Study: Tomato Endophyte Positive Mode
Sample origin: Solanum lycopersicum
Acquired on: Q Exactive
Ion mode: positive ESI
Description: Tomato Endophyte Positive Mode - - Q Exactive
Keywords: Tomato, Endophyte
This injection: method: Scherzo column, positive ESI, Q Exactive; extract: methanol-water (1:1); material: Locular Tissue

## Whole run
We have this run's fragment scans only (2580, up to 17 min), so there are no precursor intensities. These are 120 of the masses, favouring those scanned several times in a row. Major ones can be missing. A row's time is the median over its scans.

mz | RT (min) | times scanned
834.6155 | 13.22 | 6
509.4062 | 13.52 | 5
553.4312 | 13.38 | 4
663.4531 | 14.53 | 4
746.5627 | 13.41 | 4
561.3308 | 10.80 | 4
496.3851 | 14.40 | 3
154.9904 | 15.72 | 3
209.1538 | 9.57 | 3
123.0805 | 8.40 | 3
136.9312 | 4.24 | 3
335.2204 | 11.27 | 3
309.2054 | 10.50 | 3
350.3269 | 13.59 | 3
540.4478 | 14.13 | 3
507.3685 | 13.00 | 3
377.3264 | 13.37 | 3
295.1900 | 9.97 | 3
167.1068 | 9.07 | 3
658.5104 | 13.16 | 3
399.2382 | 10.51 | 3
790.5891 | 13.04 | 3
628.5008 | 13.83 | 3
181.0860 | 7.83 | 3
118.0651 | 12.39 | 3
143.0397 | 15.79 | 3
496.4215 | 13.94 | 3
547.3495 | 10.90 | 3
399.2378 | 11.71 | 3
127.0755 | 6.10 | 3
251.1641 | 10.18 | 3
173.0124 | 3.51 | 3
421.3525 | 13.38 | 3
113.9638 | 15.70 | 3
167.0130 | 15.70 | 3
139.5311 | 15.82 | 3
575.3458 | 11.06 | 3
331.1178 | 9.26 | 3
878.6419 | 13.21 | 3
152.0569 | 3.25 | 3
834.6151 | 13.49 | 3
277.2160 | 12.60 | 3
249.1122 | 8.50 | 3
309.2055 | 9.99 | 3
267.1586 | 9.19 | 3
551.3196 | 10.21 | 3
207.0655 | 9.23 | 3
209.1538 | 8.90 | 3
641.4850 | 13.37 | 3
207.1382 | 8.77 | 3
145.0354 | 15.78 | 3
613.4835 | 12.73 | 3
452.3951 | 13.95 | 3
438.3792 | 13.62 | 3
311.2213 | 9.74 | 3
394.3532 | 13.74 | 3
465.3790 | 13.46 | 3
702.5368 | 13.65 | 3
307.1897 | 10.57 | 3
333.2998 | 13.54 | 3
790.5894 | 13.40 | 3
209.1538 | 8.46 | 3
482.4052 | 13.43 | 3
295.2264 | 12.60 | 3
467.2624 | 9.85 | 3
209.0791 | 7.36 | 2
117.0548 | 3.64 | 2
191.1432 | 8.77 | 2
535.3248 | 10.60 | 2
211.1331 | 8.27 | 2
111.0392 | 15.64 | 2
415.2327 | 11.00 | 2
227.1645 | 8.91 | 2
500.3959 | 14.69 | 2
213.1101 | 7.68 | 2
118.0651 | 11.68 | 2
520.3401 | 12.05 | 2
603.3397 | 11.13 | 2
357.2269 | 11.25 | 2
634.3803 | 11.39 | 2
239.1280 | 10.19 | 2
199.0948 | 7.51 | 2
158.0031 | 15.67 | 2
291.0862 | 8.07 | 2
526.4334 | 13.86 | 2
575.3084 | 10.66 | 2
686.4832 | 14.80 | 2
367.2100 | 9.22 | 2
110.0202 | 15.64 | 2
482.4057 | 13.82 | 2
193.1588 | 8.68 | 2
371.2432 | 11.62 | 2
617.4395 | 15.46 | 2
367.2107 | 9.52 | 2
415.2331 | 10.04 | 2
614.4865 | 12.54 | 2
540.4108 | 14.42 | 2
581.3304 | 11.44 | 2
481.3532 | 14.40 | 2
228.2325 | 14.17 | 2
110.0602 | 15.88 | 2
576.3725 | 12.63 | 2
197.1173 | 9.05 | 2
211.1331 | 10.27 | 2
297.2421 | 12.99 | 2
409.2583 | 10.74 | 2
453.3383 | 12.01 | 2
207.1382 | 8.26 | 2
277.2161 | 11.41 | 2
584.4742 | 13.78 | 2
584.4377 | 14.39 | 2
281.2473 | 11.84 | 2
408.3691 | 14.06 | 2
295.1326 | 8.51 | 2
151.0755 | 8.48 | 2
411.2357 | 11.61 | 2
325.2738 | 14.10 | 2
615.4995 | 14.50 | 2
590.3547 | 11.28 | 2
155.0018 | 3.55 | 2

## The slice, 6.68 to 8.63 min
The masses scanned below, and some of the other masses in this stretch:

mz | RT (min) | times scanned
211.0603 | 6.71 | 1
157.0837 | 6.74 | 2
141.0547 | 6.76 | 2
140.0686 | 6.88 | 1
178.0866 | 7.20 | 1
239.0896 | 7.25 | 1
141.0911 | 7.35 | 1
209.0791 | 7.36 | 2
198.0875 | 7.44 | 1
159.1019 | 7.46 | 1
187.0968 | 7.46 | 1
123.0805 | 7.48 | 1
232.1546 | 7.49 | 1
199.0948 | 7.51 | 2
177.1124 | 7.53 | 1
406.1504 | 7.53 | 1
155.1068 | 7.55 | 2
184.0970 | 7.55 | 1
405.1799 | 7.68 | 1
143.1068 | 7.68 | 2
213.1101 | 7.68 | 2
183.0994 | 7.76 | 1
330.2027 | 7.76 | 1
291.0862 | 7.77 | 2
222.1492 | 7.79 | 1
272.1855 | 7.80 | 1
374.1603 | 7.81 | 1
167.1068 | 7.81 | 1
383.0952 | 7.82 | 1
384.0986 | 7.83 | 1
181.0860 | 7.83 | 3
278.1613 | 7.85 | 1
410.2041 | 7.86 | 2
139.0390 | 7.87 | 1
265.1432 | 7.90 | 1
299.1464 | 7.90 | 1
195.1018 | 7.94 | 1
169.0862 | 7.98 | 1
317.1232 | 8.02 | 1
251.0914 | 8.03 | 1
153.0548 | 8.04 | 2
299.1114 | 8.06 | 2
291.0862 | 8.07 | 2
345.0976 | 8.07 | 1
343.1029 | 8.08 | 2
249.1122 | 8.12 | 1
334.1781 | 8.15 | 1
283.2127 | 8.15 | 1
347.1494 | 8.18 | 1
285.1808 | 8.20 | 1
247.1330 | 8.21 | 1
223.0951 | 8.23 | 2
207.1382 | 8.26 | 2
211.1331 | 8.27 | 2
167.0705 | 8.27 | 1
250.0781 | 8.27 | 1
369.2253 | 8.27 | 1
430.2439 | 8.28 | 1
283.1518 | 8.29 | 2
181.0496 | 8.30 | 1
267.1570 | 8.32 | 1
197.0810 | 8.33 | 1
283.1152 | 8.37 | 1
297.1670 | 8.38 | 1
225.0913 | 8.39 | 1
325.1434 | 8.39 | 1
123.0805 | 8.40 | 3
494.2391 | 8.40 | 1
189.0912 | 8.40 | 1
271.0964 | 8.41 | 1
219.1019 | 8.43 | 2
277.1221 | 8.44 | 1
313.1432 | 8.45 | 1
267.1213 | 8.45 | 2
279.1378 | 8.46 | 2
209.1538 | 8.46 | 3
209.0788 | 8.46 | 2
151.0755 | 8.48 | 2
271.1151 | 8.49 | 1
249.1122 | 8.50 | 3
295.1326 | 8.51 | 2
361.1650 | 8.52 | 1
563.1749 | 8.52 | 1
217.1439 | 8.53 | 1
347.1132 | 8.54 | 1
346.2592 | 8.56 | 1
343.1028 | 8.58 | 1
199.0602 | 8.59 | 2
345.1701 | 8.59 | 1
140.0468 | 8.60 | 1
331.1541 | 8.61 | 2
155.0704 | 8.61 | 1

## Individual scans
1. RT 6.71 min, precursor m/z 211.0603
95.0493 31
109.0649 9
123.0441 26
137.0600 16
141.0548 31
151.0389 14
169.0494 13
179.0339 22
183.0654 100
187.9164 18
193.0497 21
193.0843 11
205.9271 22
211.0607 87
The ion is C10H11O5+. Confidence 1.00.
Annotated peaks: 95.0493 C6H7O+; 109.0649 C7H9O+; 123.0441 C7H7O2+; 137.0600 C8H9O2+; 141.0548 C7H9O3+; 151.0389 C8H7O3+; 169.0494 C8H9O4+; 179.0339 C9H7O4+; 183.0654 C9H11O4+; 193.0497 C10H9O4+; 211.0607 precursor

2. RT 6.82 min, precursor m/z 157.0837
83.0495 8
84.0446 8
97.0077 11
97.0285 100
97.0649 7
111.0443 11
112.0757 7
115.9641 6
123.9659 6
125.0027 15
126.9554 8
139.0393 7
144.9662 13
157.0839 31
Ion formula probably C6H14NaO3+. The call may need more than this one scan. Much of the strong signal is not assigned to this ion.

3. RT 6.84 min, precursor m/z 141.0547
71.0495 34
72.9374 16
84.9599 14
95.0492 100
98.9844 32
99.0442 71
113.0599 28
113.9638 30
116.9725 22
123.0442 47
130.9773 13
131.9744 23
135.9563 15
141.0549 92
The ion is C7H9O3+. Confidence 1.00.
Annotated peaks: 71.0495 C4H7O+; 95.0492 C6H7O+; 99.0442 C5H7O2+; 113.0599 C6H9O2+; 123.0442 C7H7O2+; 141.0549 precursor

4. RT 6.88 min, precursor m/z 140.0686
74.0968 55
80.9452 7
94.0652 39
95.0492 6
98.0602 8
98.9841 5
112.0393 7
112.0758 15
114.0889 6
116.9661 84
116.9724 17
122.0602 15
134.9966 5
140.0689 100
Likely inorganic or metal-containing ion. This scan alone may not settle the call. Confidence 0.78.

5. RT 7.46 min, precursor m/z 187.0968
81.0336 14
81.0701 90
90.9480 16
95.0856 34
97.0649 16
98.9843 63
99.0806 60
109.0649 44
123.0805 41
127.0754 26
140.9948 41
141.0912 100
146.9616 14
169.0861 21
C9H15O4+; most likely C9H14O4 as [M+H]+. No structure assigned. Confidence 0.91.
Annotated peaks: 81.0336 C5H5O+; 81.0701 C6H9+; 95.0856 C7H11+; 97.0649 C6H9O+; 99.0806 C6H11O+; 109.0649 C7H9O+; 123.0805 C8H11O+; 127.0754 C7H11O2+; 141.0912 C8H13O2+; 169.0861 C9H13O3+

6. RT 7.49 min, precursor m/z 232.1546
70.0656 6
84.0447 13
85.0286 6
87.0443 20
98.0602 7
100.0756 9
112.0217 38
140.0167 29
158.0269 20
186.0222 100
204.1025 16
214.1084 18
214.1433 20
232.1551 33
Ion formula probably C11H22NO4+. Much of the strong signal is not assigned to this ion.

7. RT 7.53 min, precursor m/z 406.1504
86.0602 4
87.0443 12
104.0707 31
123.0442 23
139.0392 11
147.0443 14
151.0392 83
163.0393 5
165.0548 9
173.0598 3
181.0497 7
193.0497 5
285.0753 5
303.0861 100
C20H24NO8+; most likely C20H23NO8 as [M+H]+. No structure assigned. Confidence 0.94.
Annotated peaks: 86.0602 C4H8NO+; 87.0443 C4H7O2+; 104.0707 C4H10NO2+; 123.0442 C7H7O2+; 139.0392 C7H7O3+; 147.0443 C9H7O2+; 151.0392 C8H7O3+; 163.0393 C9H7O3+; 165.0548 C9H9O3+; 181.0497 C9H9O4+; 193.0497 C10H9O4+; 285.0753 C16H13O5+; 303.0861 C16H15O6+
Structure candidates for C20H23NO8 [M+H]+, most likely first: O=C(O)CCCNCc1c(O)cc(O)c2c1OC(c1ccc(O)c(O)c1)C(O)C2 (in silico), p=0.20; other, p=0.80

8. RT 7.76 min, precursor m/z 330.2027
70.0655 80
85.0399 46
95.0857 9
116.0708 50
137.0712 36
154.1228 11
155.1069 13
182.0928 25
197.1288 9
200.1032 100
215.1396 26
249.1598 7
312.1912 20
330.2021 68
The ion is C15H28N3O5+. Confidence 0.98. Likely class: Carboxylic acids and derivatives.
Annotated peaks: 70.0655 C4H8N+; 85.0399 C3H5N2O+; 95.0857 C7H11+; 116.0708 C5H10NO2+; 137.0712 C7H9N2O+; 154.1228 C9H16NO+; 155.1069 C9H15O2+; 182.0928 C8H12N3O2+; 197.1288 C10H17N2O2+; 200.1032 C8H14N3O3+; 215.1396 C10H19N2O3+; 249.1598 C14H21N2O2+; 312.1912 C15H26N3O4+; 330.2021 precursor

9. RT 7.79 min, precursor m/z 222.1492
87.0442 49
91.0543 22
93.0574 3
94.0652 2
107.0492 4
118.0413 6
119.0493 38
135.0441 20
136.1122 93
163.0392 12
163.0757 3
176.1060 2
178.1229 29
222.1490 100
The ion is C13H20NO2+. Confidence 0.99.
Annotated peaks: 87.0442 C4H7O2+; 91.0543 C7H7+; 107.0492 C7H7O+; 119.0493 C8H7O+; 135.0441 C8H7O2+; 136.1122 C9H14N+; 178.1229 C11H16NO+; 222.1490 precursor

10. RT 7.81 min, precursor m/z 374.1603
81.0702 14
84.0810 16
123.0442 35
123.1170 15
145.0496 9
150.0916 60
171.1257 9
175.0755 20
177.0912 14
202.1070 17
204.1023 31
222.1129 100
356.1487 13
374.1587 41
The ion is C20H24NO6+. Confidence 1.00. Likely class: Flavonoids.
Annotated peaks: 81.0702 C6H9+; 84.0810 C5H10N+; 123.0442 C7H7O2+; 123.1170 C9H15+; 145.0496 C6H9O4+; 150.0916 C9H12NO+; 175.0755 C11H11O2+; 177.0912 C11H13O2+; 202.1070 C9H16NO4+; 204.1023 C12H14NO2+; 222.1129 C12H16NO3+; 356.1487 C20H22NO5+; 374.1587 precursor

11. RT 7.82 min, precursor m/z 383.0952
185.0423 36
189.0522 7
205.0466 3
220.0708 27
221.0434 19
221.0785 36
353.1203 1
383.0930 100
C15H20NaO10+; most likely C15H20O10 as [M+Na]+. No structure assigned. Confidence 0.97.
Annotated peaks: 185.0423 C6H10NaO5+; 189.0522 C9H10NaO3+; 205.0466 C9H10NaO4+; 220.0708 C10H13NaO4+•; 221.0434 C9H10NaO5+; 221.0785 C10H14NaO4+; 383.0930 precursor
Structure candidates for C15H20O10 [M+Na]+, most likely first: Benzoic acid + 1O, 2MeO, O-Hex, COc1cc(C(=O)OC2OC(CO)C(O)C(O)C2O)cc(OC)c1O, p=0.11; Glucosyringic acid, COc1cc(C(=O)O)cc(OC)c1OC1OC(CO)C(O)C(O)C1O, p=0.09; COc1cc(C(=O)OC2OC(CO)C(O)C(O)C2O)cc(O)c1OC, p=0.03; other, p=0.77

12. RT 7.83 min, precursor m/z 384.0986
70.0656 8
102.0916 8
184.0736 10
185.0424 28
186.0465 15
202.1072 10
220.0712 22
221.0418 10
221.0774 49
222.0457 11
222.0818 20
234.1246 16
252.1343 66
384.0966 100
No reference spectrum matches. Tentative formulas, best first: C17H19N3NaO4S+, score 0.10. Precursor loses C6H10O5 to 222.0457. Low-mass fragments fit 102.0916 C5H12NO+, 70.0656 C4H8N+.

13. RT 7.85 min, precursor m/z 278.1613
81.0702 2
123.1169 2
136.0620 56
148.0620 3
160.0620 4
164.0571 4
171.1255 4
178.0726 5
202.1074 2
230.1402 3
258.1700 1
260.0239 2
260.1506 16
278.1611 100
Ion formula probably C13H20N5O2+. Confidence 0.51.
Annotated peaks: 123.1169 C9H15+; 136.0620 C5H6N5+; 148.0620 C6H6N5+; 160.0620 C7H6N5+; 164.0571 C6H6N5O+; 178.0726 C7H8N5O+; 230.1402 C12H16N5+; 260.1506 C13H18N5O+; 278.1611 precursor

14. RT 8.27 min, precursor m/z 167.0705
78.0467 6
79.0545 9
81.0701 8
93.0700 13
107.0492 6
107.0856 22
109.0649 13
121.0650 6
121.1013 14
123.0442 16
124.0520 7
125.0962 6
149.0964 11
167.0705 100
C9H11O3+; most likely C9H10O3 as [M+H]+. No structure assigned. Confidence 0.85.
Annotated peaks: 78.0467 C6H6+•; 79.0545 C6H7+; 81.0701 C6H9+; 93.0700 C7H9+; 107.0492 C7H7O+; 109.0649 C7H9O+; 121.0650 C8H9O+; 123.0442 C7H7O2+; 124.0520 C7H8O2+•; 167.0705 precursor

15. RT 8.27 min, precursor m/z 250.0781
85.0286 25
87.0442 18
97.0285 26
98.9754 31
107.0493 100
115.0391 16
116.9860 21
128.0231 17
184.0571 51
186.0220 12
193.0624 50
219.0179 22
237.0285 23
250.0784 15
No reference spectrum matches. No confident formula. Low-mass fragments fit 115.0391 C5H7O3+, 97.0285 C5H5O2+, 87.0442 C4H7O2+, 85.0286 C4H5O2+.

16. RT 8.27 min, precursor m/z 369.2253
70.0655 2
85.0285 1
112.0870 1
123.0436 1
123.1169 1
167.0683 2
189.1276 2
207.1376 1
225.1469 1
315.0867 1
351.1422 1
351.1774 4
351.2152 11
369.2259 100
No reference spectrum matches. No confident formula. Precursor loses H2O to 351.2152. Low-mass fragments fit 123.1169 C9H15+, 112.0870 C5H10N3+, 85.0285 C4H5O2+, 70.0655 C4H8N+. Possible markers: 70.0655 (proline immonium).

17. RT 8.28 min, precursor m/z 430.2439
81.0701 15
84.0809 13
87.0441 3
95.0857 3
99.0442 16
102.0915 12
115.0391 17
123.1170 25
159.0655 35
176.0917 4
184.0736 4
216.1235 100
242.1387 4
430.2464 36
[M+H]+ of C21H35NO8, probably COC(=O)CCC(=O)OCCN1C(C)(C)CC(OC(=O)CCC(=O)OC)CC1(C)C. Confidence 0.77. Likely class: Carboxylic acids and derivatives.
Annotated peaks: 81.0701 C6H9+; 84.0809 C5H10N+ tetrahydropyridinium (piperidine type); 99.0442 C5H7O2+; 102.0915 C5H12NO+; 115.0391 C5H7O3+; 123.1170 C9H15+; 159.0655 C7H11O4+; 216.1235 C10H18NO4+; 430.2464 precursor
Structure candidates for C21H35NO8 [M+H]+, most likely first: COC(=O)CCC(=O)OCCN1C(C)(C)CC(OC(=O)CCC(=O)OC)CC1(C)C, p=0.77; other, p=0.23

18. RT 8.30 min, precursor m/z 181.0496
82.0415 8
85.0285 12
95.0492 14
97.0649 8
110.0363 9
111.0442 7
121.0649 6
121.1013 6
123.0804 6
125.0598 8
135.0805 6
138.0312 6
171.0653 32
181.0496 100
The ion is C9H9O4+. Confidence 1.00.
Annotated peaks: 85.0285 C4H5O2+; 95.0492 C6H7O+; 97.0649 C6H9O+; 110.0363 C6H6O2+•; 111.0442 C6H7O2+; 125.0598 C7H9O2+; 138.0312 C7H6O3+•; 181.0496 precursor

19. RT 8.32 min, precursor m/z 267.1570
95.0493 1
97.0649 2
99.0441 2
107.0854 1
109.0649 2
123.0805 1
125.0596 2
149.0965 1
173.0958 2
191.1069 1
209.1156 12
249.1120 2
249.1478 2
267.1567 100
Ion formula probably C13H24NaO4+. The call may need more than this one scan. Confidence 0.67.
Annotated peaks: 95.0493 C6H7O+; 97.0649 C6H9O+; 99.0441 C5H7O2+; 107.0854 C8H11+; 109.0649 C7H9O+; 123.0805 C8H11O+; 125.0596 C7H9O2+; 149.0965 C10H13O+; 209.1156 C10H18NaO3+; 267.1567 precursor

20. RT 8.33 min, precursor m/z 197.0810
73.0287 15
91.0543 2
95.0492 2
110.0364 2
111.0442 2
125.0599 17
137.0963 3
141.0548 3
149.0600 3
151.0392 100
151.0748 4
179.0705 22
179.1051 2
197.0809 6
Tentatively beta-Hydroxypropiovanillone, COc1cc(C(=O)CCO)ccc1O (C10H12O4, [M+H]+). Confidence 0.58. Likely class: Organooxygen compounds.
Annotated peaks: 73.0287 C3H5O2+; 125.0599 C7H9O2+; 151.0392 C8H7O3+; 151.0748 C9H11O2+; 179.0705 C10H11O3+; 197.0809 precursor
Structure candidates for C10H12O4 [M+H]+, most likely first: beta-Hydroxypropiovanillone, COc1cc(C(=O)CCO)ccc1O, p=0.58; 3-hydroxy-1-(3-hydroxy-4-methoxyphenyl)propan-1-one, COc1ccc(C(=O)CCO)cc1O, p=0.03; other, p=0.39

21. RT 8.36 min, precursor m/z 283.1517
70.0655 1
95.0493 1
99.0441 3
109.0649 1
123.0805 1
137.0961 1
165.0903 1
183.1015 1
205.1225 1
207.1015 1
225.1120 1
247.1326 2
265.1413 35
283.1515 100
C13H24NaO5+; most likely C13H24O5 as [M+Na]+. No structure assigned. Confidence 0.81.
Annotated peaks: 99.0441 C5H7O2+; 265.1413 C13H22NaO4+; 283.1515 precursor

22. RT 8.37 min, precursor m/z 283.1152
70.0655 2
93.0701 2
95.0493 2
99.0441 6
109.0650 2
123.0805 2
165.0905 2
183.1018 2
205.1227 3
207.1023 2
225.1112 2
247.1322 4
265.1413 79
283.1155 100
Ion formula probably C12H20NaO6+. This scan alone may not settle the call.

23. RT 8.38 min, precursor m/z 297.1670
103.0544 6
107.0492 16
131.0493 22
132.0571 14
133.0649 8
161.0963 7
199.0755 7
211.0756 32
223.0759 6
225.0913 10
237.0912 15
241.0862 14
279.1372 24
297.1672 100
Probably not a sample metabolite as such: calcium adduct ion, CaC14H29N2S+. Confidence 0.52.

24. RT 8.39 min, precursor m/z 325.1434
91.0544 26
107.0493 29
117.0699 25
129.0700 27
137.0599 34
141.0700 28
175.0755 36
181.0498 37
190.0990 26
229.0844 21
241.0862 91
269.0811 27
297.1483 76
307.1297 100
C20H21O4+; most likely C20H20O4 as [M+H]+. No structure assigned. Confidence 0.85.
Annotated peaks: 91.0544 C7H7+; 107.0493 C7H7O+; 117.0699 C9H9+; 129.0700 C10H9+; 137.0599 C8H9O2+; 141.0700 C11H9+; 175.0755 C11H11O2+; 181.0498 C9H9O4+; 190.0990 C12H14O2+•; 241.0862 C15H13O3+; 269.0811 C16H13O4+; 297.1483 C19H21O3+

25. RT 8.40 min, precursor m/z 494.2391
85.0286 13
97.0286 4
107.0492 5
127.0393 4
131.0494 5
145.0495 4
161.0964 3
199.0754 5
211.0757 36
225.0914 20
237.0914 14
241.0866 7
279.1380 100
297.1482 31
C25H36NO9+; most likely C25H32O9 as [M+NH4]+. No structure assigned. Confidence 0.98.
Annotated peaks: 85.0286 C4H5O2+; 107.0492 C7H7O+; 131.0494 C9H7O+; 199.0754 C13H11O2+; 211.0757 C14H11O2+; 225.0914 C15H13O2+; 237.0914 C16H13O2+; 241.0866 C15H13O3+; 297.1482 C19H21O3+

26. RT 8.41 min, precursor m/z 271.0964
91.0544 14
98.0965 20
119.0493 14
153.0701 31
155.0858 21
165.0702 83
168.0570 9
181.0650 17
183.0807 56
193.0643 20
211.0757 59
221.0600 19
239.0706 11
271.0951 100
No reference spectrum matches. No confident formula. Precursor loses CH4O to 239.0706, C2H4O2 to 211.0757. Low-mass fragments fit 155.0858 C12H11+, 98.0965 C6H12N+, 91.0544 C7H7+. Possible markers: 91.0544 (benzyl or tropylium).

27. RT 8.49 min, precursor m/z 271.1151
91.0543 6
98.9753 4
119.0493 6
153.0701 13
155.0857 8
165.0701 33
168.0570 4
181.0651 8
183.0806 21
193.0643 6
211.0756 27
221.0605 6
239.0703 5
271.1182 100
Probably not a sample metabolite as such: calcium adduct ion, CaC11H23N2OS+. Confidence 0.51.

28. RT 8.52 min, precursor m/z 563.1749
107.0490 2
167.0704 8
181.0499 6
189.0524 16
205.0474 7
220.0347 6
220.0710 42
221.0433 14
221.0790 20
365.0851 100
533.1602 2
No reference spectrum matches. Tentative formulas, best first: C25H32NaO13+, score 0.48.

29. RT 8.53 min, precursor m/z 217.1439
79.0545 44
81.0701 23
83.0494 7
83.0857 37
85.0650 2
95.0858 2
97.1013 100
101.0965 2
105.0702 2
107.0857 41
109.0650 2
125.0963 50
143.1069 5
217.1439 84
A weak lead: MG 8:0;O, C11H22O5, [M+H-H2O]+. Confidence 0.70.
Annotated peaks: 79.0545 C6H7+; 81.0701 C6H9+; 83.0494 C5H7O+; 83.0857 C6H11+; 97.1013 C7H13+; 107.0857 C8H11+; 125.0963 C8H13O+; 143.1069 C8H15O2+; 217.1439 precursor

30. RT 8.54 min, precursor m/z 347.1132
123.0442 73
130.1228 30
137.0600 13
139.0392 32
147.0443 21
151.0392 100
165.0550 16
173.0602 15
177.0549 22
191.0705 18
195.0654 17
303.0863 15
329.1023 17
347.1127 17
C18H19O7+; most likely C18H18O7 as [M+H]+. No structure assigned. Confidence 0.74.
Annotated peaks: 123.0442 C7H7O2+; 137.0600 C8H9O2+; 139.0392 C7H7O3+; 147.0443 C9H7O2+; 151.0392 C8H7O3+; 165.0550 C9H9O3+; 173.0602 C11H9O2+; 177.0549 C10H9O3+; 191.0705 C11H11O3+; 195.0654 C10H11O4+; 303.0863 C16H15O6+; 329.1023 C18H17O6+; 347.1127 precursor

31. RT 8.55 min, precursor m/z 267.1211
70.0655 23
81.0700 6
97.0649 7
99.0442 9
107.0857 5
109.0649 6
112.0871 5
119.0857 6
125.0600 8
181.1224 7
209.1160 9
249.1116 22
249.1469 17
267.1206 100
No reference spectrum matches. No confident formula. Precursor loses H2O to 249.1116. Low-mass fragments fit 125.0600 C7H9O2+, 119.0857 C9H11+, 112.0871 C5H10N3+, 109.0649 C7H9O+, 107.0857 C8H11+, 99.0442 C5H7O2+, 97.0649 C6H9O+, 81.0700 C6H9+, 70.0655 C4H8N+. Possible markers: 70.0655 (proline immonium).

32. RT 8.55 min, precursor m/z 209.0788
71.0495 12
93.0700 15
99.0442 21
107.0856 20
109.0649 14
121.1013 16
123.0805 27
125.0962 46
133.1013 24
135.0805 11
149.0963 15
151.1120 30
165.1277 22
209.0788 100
C9H14NaO4+; most likely C9H14O4 as [M+Na]+. No structure assigned. Another ion of the same compound would help confirm this. Confidence 0.84.
Annotated peaks: 71.0495 C4H7O+; 93.0700 C7H9+; 99.0442 C5H7O2+; 107.0856 C8H11+; 109.0649 C7H9O+; 123.0805 C8H11O+; 125.0962 C8H13O+; 135.0805 C9H11O+; 209.0788 precursor

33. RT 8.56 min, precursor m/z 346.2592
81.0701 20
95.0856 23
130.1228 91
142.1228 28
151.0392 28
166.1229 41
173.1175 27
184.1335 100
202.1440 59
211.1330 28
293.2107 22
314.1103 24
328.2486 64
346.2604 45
C18H36NO5+; most likely C18H35NO5 as [M+H]+. No structure assigned. This scan alone may not settle the call. Confidence 0.72.
Annotated peaks: 81.0701 C6H9+; 95.0856 C7H11+; 130.1228 C7H16NO+; 142.1228 C8H16NO+; 151.0392 C8H7O3+; 166.1229 C10H16NO+; 173.1175 C9H17O3+; 184.1335 C10H18NO2+; 202.1440 C10H20NO3+; 293.2107 C18H29O3+; 328.2486 C18H34NO4+; 346.2604 precursor

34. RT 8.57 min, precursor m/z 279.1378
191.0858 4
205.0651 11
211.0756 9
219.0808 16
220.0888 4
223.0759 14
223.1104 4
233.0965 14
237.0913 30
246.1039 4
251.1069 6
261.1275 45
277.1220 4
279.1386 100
C19H19O2+; most likely C19H18O2 as [M+H]+. No structure assigned. Confidence 0.79.
Annotated peaks: 191.0858 C15H11+; 205.0651 C15H9O+; 211.0756 C14H11O2+; 219.0808 C16H11O+; 223.0759 C15H11O2+; 233.0965 C17H13O+; 237.0913 C16H13O2+; 251.1069 C17H15O2+; 261.1275 C19H17O+; 279.1386 precursor

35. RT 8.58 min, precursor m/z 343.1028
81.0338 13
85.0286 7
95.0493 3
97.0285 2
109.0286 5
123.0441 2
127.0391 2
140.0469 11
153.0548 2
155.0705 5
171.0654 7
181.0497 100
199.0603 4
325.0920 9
Tentatively COc1cc(C(=O)OCC2OC(O)C(O)C(O)C2O)cc(OC)c1O or a related isomer (C15H20O10, [M+H-H2O]+). Confidence 0.59. Likely class: Tannins.
Annotated peaks: 81.0338 C5H5O+; 85.0286 C4H5O2+; 109.0286 C6H5O2+; 140.0469 C7H8O3+•; 155.0705 C8H11O3+; 171.0654 C8H11O4+; 181.0497 C9H9O4+; 325.0920 C15H17O8+

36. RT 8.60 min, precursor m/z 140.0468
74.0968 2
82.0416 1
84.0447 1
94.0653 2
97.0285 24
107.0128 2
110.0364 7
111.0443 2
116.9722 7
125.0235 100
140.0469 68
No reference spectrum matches. Tentative formulas, best first: C3H11NO3P+, score 0.38. Low-mass fragments fit 125.0235 C6H5O3+, 97.0285 C5H5O2+.

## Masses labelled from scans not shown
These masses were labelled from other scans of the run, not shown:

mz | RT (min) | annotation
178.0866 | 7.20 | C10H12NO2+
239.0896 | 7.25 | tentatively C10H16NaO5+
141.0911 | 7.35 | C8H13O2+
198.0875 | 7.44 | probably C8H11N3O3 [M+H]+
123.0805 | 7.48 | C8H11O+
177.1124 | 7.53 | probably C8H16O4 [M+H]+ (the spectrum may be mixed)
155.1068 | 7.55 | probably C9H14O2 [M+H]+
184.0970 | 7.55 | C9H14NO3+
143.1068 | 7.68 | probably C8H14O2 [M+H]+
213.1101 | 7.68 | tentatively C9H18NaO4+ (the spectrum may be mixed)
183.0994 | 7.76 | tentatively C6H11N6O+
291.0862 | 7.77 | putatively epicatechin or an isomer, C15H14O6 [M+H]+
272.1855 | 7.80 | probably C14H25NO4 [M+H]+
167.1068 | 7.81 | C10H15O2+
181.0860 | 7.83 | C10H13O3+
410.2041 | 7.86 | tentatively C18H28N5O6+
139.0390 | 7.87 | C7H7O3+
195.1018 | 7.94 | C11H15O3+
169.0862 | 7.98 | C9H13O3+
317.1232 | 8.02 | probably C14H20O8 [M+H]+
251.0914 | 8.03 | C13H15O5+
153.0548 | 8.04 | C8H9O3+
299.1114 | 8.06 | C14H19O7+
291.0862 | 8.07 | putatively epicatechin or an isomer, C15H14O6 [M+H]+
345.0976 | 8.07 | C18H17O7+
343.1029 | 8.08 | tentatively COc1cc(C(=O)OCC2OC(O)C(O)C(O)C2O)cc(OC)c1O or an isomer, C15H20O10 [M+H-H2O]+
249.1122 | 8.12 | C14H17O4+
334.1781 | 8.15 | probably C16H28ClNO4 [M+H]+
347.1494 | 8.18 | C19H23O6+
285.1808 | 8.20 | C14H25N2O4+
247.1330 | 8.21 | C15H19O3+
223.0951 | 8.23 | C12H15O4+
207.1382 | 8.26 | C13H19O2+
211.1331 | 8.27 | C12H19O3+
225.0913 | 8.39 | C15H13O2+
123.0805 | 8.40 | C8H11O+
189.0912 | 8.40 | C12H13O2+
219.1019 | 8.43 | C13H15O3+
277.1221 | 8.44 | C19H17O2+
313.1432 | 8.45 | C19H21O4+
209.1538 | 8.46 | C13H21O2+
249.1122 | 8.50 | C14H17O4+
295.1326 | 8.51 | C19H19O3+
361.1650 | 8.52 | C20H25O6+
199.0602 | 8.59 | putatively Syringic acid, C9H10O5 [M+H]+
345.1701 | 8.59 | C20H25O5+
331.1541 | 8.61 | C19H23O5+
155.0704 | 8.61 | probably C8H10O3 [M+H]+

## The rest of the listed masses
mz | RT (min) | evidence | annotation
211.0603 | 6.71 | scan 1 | C10H11O5+
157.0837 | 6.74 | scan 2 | tentatively C6H14NaO3+ (the spectrum may be mixed)
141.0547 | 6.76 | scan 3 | C7H9O3+
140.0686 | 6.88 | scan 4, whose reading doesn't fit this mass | unknown
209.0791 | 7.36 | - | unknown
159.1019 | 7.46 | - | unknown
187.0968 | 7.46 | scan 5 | probably C9H14O4 [M+H]+
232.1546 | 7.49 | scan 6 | tentatively C11H22NO4+ (the spectrum may be mixed)
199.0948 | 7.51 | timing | probably [M+Na]+ of the molecule that gives 177.1124 (C8H16O4)
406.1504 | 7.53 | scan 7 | probably C20H23NO8 [M+H]+
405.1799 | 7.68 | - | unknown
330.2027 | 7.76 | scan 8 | C15H28N3O5+
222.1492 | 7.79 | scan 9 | C13H20NO2+
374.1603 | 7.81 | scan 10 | C20H24NO6+
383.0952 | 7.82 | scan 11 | probably C15H20O10 [M+Na]+
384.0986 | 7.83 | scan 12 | unknown
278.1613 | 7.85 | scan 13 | tentatively C13H20N5O2+
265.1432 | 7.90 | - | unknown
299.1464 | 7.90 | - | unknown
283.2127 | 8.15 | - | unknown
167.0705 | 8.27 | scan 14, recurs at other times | probably C9H10O3 [M+H]+ (perhaps background, or a peak's tail)
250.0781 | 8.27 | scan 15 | unknown
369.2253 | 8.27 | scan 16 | unknown
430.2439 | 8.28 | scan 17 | likely COC(=O)CCC(=O)OCCN1C(C)(C)CC(OC(=O)CCC(=O)OC)CC1(C)C, C21H35NO8 [M+H]+, usually a lab contaminant
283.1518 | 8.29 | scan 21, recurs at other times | probably C13H24O5 [M+Na]+ (perhaps background, or a peak's tail)
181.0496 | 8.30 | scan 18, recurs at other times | C9H9O4+ (perhaps background, or a peak's tail)
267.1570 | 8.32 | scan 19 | tentatively C13H24NaO4+
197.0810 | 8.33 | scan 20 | tentatively beta-Hydroxypropiovanillone, C10H12O4 [M+H]+
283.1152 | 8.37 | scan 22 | tentatively C12H20NaO6+
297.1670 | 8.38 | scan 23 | probably a calcium adduct ion
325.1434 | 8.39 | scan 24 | probably C20H20O4 [M+H]+
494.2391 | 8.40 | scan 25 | probably C25H32O9 [M+NH4]+
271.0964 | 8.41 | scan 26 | unknown
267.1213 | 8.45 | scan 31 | unknown
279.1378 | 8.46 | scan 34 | probably C19H18O2 [M+H]+
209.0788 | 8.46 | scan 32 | probably C9H14O4 [M+Na]+
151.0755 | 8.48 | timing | probably [M+H-2H2O]+ of the molecule that gives 209.0788 (C9H14O4)
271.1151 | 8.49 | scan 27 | probably a calcium adduct ion
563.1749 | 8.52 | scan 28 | unknown
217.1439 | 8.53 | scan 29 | tentatively MG 8:0;O, C11H22O5 [M+H-H2O]+
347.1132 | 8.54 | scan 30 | probably C18H18O7 [M+H]+
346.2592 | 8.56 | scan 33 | probably C18H35NO5 [M+H]+
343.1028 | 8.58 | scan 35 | tentatively COc1cc(C(=O)OCC2OC(O)C(O)C(O)C2O)cc(OC)c1O or an isomer, C15H20O10 [M+H-H2O]+
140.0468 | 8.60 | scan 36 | unknown

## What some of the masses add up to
- At 7.53 min, 2 masses probably come from one molecule, C8H16O4: 177.1124 [M+H]+ and 199.0948 [M+Na]+.
- At 8.46 min, 2 masses probably come from one molecule, C9H14O4: 209.0788 [M+Na]+ and 151.0755 [M+H-2H2O]+.